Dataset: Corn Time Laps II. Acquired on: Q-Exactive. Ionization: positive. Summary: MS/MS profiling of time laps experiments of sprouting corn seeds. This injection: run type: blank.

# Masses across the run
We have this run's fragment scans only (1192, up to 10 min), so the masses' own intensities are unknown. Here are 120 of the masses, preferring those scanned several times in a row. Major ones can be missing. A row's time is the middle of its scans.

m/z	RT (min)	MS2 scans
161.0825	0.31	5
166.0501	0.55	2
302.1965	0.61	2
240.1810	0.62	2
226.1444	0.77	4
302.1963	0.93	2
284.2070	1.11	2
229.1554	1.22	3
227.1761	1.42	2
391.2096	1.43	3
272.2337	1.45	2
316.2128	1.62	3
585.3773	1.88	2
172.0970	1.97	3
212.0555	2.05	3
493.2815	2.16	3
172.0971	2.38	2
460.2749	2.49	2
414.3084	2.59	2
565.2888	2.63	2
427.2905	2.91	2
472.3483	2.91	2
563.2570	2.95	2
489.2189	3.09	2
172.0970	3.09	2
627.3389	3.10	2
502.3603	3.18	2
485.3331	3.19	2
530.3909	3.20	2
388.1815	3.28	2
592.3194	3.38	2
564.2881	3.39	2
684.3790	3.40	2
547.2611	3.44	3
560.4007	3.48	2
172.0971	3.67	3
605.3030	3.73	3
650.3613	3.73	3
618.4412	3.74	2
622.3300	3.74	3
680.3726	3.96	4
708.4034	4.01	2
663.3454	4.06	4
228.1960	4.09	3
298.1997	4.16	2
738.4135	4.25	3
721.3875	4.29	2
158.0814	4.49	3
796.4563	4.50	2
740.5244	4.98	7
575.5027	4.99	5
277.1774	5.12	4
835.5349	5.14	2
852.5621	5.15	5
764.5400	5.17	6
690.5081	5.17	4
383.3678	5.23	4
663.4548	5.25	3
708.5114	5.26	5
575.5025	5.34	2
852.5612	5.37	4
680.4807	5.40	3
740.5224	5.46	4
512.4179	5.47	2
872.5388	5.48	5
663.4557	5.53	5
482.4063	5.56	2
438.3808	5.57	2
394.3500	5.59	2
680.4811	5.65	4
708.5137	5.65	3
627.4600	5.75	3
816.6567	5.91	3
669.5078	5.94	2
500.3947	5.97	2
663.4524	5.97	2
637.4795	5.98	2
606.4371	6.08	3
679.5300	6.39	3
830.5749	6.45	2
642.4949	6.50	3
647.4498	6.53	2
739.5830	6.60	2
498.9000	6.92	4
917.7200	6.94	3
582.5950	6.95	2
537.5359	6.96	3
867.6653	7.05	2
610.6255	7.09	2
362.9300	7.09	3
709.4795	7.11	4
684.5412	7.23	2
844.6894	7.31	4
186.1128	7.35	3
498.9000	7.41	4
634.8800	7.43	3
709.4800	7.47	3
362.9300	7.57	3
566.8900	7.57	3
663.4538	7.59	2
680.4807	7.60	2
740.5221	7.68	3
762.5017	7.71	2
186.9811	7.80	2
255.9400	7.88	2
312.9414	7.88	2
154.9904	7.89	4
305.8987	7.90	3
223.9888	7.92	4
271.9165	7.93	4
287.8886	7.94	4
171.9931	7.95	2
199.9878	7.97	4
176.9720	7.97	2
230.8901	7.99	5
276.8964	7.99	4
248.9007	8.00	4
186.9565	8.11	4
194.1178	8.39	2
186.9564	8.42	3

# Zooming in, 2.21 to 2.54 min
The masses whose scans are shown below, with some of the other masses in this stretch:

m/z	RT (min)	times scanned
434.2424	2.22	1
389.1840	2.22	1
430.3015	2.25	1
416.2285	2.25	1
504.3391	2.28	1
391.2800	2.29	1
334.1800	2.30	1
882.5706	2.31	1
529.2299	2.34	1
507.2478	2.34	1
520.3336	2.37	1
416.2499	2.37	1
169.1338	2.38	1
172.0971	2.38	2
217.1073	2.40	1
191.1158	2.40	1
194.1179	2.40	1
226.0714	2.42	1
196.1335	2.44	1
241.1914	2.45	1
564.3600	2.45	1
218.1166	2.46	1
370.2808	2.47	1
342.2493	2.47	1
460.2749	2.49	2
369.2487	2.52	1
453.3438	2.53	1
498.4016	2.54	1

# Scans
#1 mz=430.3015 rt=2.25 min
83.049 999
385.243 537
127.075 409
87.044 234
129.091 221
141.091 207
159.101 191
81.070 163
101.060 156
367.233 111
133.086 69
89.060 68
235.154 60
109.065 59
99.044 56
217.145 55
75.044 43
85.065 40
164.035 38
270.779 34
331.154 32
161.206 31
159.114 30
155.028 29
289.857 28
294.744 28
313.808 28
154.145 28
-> Best ion formula, uncertain: C19H44NO9+.
Peak formulas, by exact mass:
- 75.044 = C3H7O2+
- 81.070 = C6H9+
- 83.049 = C5H7O+
- 87.044 = C4H7O2+
- 89.060 = C4H9O2+
- 99.044 = C5H7O2+
- 101.060 = C5H9O2+
- 109.065 = C7H9O+
- 127.075 = C7H11O2+
- 129.091 = C7H13O2+
- 133.086 = C6H13O3+
- 141.091 = C8H13O2+
- 159.101 = C8H15O3+
- 217.145 = C11H21O4+
- 235.154 = C11H23O5+
- 367.233 = C17H35O8+
- 385.243 = C17H37O9+

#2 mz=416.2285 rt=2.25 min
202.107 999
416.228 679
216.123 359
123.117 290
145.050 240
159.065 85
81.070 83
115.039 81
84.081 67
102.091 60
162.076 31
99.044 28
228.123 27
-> Ion C20H34NO8+, likely [M+H]+ of C20H33NO8; structure open.
Peak formulas, by exact mass:
- 81.070 = C6H9+
- 84.081 = C5H10N+
- 102.091 = C5H12NO+
- 115.039 = C5H7O3+
- 123.117 = C9H15+
- 145.050 = C6H9O4+
- 159.065 = C7H11O4+
- 202.107 = C9H16NO4+
- 216.123 = C10H18NO4+
- 416.228 = precursor

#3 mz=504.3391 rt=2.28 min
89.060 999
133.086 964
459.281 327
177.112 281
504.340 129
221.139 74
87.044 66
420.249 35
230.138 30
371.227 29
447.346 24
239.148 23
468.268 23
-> Tentatively CCOCCOCCOCCOCCOCCOCCOCCOCCOCCOCCO (C22H46O11, [M+NH4]+). Class: Organooxygen compounds.
Peak formulas, by exact mass:
- 87.044 = C4H7O2+
- 89.060 = C4H9O2+
- 133.086 = C6H13O3+
- 177.112 = C8H17O4+
- 221.139 = C10H21O5+
- 459.281 = C20H43O11+
- 504.340 = precursor
Ranked candidates for C22H46O11 [M+NH4]+:
- CCOCCOCCOCCOCCOCCOCCOCCOCCOCCOCCO, p=0.64
- OCCOCCOCCOCCOCCCCOCCOCCOCCOCCOCCO, p=0.03
- none of these, p=0.33

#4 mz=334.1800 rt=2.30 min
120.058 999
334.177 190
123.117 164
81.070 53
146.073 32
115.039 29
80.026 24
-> Ion C16H29ClNO4+, likely [M+H]+ of C16H28ClNO4; structure open.
Peak formulas, by exact mass:
- 81.070 = C6H9+
- 120.058 = C5H11ClN+
- 123.117 = C9H15+
- 334.177 = precursor
Ranked candidates for C16H28ClNO4 [M+H]+:
- CC1(C)CC(OC(=O)CCCC(=O)O)CC(C)(C)N1CCCl (in silico), p=0.14
- none of these, p=0.86

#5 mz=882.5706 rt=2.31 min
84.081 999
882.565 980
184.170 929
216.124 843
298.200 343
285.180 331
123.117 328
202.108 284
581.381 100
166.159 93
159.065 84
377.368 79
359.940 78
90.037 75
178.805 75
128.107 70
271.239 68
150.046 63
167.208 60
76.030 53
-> By mass alone: 166.159 C11H20N+, 123.117 C9H15+, 84.081 C5H10N+. No confident formula. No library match.

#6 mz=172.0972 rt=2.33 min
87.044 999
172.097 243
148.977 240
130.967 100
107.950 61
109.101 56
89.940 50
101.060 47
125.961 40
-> Composition C8H14NO3+; not identified further. Possibly formed in the source.
Peak formulas, by exact mass:
- 87.044 = C4H7O2+
- 101.060 = C5H9O2+
- 172.097 = precursor

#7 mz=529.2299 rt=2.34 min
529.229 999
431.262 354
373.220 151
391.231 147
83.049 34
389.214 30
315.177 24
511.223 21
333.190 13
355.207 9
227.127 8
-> Candidate ion formulas, none certain: C27H37N4O3S2+, score 0.09. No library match.

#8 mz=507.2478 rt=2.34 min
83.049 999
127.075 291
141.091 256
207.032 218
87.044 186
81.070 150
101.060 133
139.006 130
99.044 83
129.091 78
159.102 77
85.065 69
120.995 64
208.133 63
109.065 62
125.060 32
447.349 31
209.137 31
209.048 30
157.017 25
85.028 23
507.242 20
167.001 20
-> By mass alone: 87.044 C4H7O2+, 81.070 C6H9+. No confident formula. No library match.

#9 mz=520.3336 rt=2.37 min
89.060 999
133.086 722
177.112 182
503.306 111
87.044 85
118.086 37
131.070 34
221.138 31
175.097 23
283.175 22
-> [M+NH4]+, C22H46O12, OCCOCCOCCOCCOCCOCCOCCOCCOCCOCCOCCO, undecaethylene glycol [level 2]. Belongs to Organic oxygen compounds > Organooxygen compounds.
Peak formulas, by exact mass:
- 87.044 = C4H7O2+
- 89.060 = C4H9O2+ (*CCOCCO)
- 131.070 = C6H11O3+
- 133.086 = C6H13O3+ (*CCOCCOCCO)
- 175.097 = C8H15O4+
- 177.112 = C8H17O4+ (*CCOCCOCCOCCO)
- 221.138 = C10H21O5+ (*CCOCCOCCOCCOCCO)
- 503.306 = C22H47O12+

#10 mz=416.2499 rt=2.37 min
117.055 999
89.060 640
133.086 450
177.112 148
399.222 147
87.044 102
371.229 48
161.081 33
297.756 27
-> Tentatively COC(=O)COCCOCCOCCOCCOCCOCCOCCO or a related isomer (C17H34O10, [M+NH4]+). Class: Carboxylic acids and derivatives.
Peak formulas, by exact mass:
- 87.044 = C4H7O2+
- 89.060 = C4H9O2+
- 117.055 = C5H9O3+
- 133.086 = C6H13O3+
- 177.112 = C8H17O4+
- 371.229 = C16H35O9+
- 399.222 = C17H35O10+
Ranked candidates for C17H34O10 [M+NH4]+:
- COC(=O)COCCOCCOCCOCCOCCOCCOCCO, p=0.38
- none of these, p=0.62

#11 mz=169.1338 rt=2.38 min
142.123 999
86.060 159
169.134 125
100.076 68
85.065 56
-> Ion C9H17N2O+, likely [M+H]+ of C9H16N2O; structure open.
Peak formulas, by exact mass:
- 85.065 = C5H9O+
- 86.060 = C4H8NO+
- 100.076 = C5H10NO+
- 142.123 = C8H16NO+
- 169.134 = precursor
Ranked candidates for C9H16N2O [M+H]+:
- 4-butylmorpholine-3-carbonitrile, CCCCN1CCOCC1C#N, p=0.30
- none of these, p=0.70

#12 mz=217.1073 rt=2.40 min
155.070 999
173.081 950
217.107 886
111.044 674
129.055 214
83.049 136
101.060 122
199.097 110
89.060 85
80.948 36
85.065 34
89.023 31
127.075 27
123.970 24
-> Tentatively Lactone G (AA-DEG), O=C1CCCCC(=O)OCCOCCO1 (C10H16O5, [M+H]+).
Peak formulas, by exact mass:
- 83.049 = C5H7O+
- 89.060 = C4H9O2+
- 101.060 = C5H9O2+
- 111.044 = C6H7O2+
- 129.055 = C6H9O3+
- 155.070 = C8H11O3+
- 173.081 = C8H13O4+
- 199.097 = C10H15O4+
- 217.107 = precursor
Ranked candidates for C10H16O5 [M+H]+:
- Lactone G (AA-DEG), O=C1CCCCC(=O)OCCOCCO1, p=0.62
- none of these, p=0.38

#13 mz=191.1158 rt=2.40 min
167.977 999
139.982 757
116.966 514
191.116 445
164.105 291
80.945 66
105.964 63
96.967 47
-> Appears at about the same time as scan 11, and together they fit one molecule, C9H16N2O, as [M+H]+ there and [M+Na]+ here. So this ion is probably C9H16N2NaO+.

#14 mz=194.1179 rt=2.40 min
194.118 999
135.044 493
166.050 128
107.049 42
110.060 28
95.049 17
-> Composition C11H16NO2+; not identified further.
Peak formulas, by exact mass:
- 107.049 = C7H7O+
- 110.060 = C6H8NO+
- 135.044 = C8H7O2+
- 194.118 = precursor

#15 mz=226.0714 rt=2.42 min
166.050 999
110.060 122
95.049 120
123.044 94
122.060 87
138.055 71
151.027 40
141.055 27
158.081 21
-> Tentatively HDMBOA, COc1ccc2c(c1)OC(O)C(=O)N2OC (C10H11NO5, [M+H]+).
Peak formulas, by exact mass:
- 95.049 = C6H7O+
- 110.060 = C6H8NO+
- 122.060 = C7H8NO+
- 123.044 = C7H7O2+
- 138.055 = C7H8NO2+
- 166.050 = C8H8NO3+
Ranked candidates for C10H11NO5 [M+H]+:
- HDMBOA, COc1ccc2c(c1)OC(O)C(=O)N2OC, p=0.66
- 4-hydroxy-2,7-dimethoxy-1,4-benzoxazin-3-one, COc1ccc2c(c1)OC(OC)C(=O)N2O, p=0.04
- COC(=O)C(=O)Nc1cc(OC)ccc1O (in silico), p=0.03
- none of these, p=0.27

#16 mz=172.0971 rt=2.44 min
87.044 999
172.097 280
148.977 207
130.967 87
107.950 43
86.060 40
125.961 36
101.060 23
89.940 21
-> Composition C8H14NO3+; not identified further. Possibly formed in the source.
Peak formulas, by exact mass:
- 87.044 = C4H7O2+
- 172.097 = precursor

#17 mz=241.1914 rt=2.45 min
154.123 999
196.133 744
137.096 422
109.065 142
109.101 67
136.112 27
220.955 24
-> Ion C13H25N2O2+, likely [M+H]+ of C13H24N2O2; structure open.
Peak formulas, by exact mass:
- 109.065 = C7H9O+
- 109.101 = C8H13+
- 137.096 = C9H13O+
- 154.123 = C9H16NO+
- 196.133 = C11H18NO2+

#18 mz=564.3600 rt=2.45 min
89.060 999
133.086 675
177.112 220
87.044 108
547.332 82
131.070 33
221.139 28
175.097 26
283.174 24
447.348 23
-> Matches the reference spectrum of dodecaethylene glycol. Formula C24H50O13, ion [M+NH4]+, structure O(CCOCCOCCO)CCOCCOCCOCCOCCOCCOCCOCCOCCO. Class: Organooxygen compounds.
Peak formulas, by exact mass:
- 87.044 = C4H7O2+
- 89.060 = C4H9O2+ (*CCOCCO)
- 131.070 = C6H11O3+
- 133.086 = C6H13O3+ (*CCOCCOCCO)
- 175.097 = C8H15O4+
- 177.112 = C8H17O4+ (*CCOCCOCCOCCO)
- 221.139 = C10H21O5+ (*CCOCCOCCOCCOCCO)
- 547.332 = C24H51O13+

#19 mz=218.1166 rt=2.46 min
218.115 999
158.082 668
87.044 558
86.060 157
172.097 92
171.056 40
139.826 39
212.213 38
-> Composition C11H17NNaO2+; not identified further. Another ion of the same compound would help confirm this.

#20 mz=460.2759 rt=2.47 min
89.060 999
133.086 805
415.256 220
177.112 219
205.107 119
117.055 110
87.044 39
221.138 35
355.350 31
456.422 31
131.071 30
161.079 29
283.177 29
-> Ion C19H42NO11+, likely [M+NH4]+ of C19H38O11; structure open. Class: Carboxylic acids and derivatives.
Peak formulas, by exact mass:
- 89.060 = C4H9O2+
- 117.055 = C5H9O3+
- 133.086 = C6H13O3+
- 177.112 = C8H17O4+
- 205.107 = C9H17O5+
- 415.256 = C18H39O10+
Ranked candidates for C19H38O11 [M+NH4]+:
- O=COCCOCCOCCOCCOCCOCCOCCOCCOCCO (in silico), p=0.18
- O=C(O)CCOCCOCCOCCOCCOCCOCCOCCOCCO, p=0.12
- none of these, p=0.70

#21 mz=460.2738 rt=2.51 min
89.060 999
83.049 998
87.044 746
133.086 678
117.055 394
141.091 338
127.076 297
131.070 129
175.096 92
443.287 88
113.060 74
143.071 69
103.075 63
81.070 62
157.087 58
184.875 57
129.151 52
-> Best ion formula, uncertain: C19H42NO11+.
Peak formulas, by exact mass:
- 81.070 = C6H9+
- 83.049 = C5H7O+
- 87.044 = C4H7O2+
- 89.060 = C4H9O2+
- 103.075 = C5H11O2+
- 113.060 = C6H9O2+
- 117.055 = C5H9O3+
- 127.076 = C7H11O2+
- 131.070 = C6H11O3+
- 133.086 = C6H13O3+
- 141.091 = C8H13O2+
- 143.071 = C7H11O3+
- 157.087 = C8H13O3+
- 175.096 = C8H15O4+
Ranked candidates for C19H38O11 [M+NH4]+:
- O=C(O)CCOCCOCCOCCOCCOCCOCCOCCOCCO, p=0.32
- COC(=O)COCCOCCOCCOCCOCCOCCOCCOCCO, p=0.08
- none of these, p=0.60

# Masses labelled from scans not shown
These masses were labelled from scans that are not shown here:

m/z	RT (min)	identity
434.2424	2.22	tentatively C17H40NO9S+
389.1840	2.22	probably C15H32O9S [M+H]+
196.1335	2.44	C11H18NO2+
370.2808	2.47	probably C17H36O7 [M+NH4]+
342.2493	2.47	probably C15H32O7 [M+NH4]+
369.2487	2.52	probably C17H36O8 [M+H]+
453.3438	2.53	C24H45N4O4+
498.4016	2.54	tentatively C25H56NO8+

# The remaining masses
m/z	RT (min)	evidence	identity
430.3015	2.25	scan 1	tentatively C19H44NO9+
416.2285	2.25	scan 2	probably C20H33NO8 [M+H]+
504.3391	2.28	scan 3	tentatively CCOCCOCCOCCOCCOCCOCCOCCOCCOCCOCCO, C22H46O11 [M+NH4]+, usually a lab contaminant
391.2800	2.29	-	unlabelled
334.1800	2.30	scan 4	probably C16H28ClNO4 [M+H]+
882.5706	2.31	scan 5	unlabelled
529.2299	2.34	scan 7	unlabelled
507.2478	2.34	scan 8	unlabelled
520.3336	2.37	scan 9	putatively undecaethylene glycol, C22H46O12 [M+NH4]+, usually a lab contaminant
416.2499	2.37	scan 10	tentatively COC(=O)COCCOCCOCCOCCOCCOCCOCCO or an isomer, C17H34O10 [M+NH4]+, usually a lab contaminant
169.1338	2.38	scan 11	probably C9H16N2O [M+H]+
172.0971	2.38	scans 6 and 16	probably C8H14NO3+
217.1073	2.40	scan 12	tentatively Lactone G (AA-DEG), C10H16O5 [M+H]+, usually a lab contaminant
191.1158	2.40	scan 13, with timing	probably [M+Na]+ of the molecule that gives 169.1338 (C9H16N2O)
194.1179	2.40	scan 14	C11H16NO2+
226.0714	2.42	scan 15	tentatively HDMBOA, C10H11NO5 [M+H]+
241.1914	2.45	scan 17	probably C13H24N2O2 [M+H]+
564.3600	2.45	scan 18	putatively dodecaethylene glycol, C24H50O13 [M+NH4]+, usually a lab contaminant
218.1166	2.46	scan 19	probably C11H17NNaO2+
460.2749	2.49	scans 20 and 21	probably C19H38O11 [M+NH4]+

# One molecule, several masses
- At 2.38 min, 2 masses probably come from one molecule, C9H16N2O: 169.1338 [M+H]+ and 191.1158 [M+Na]+.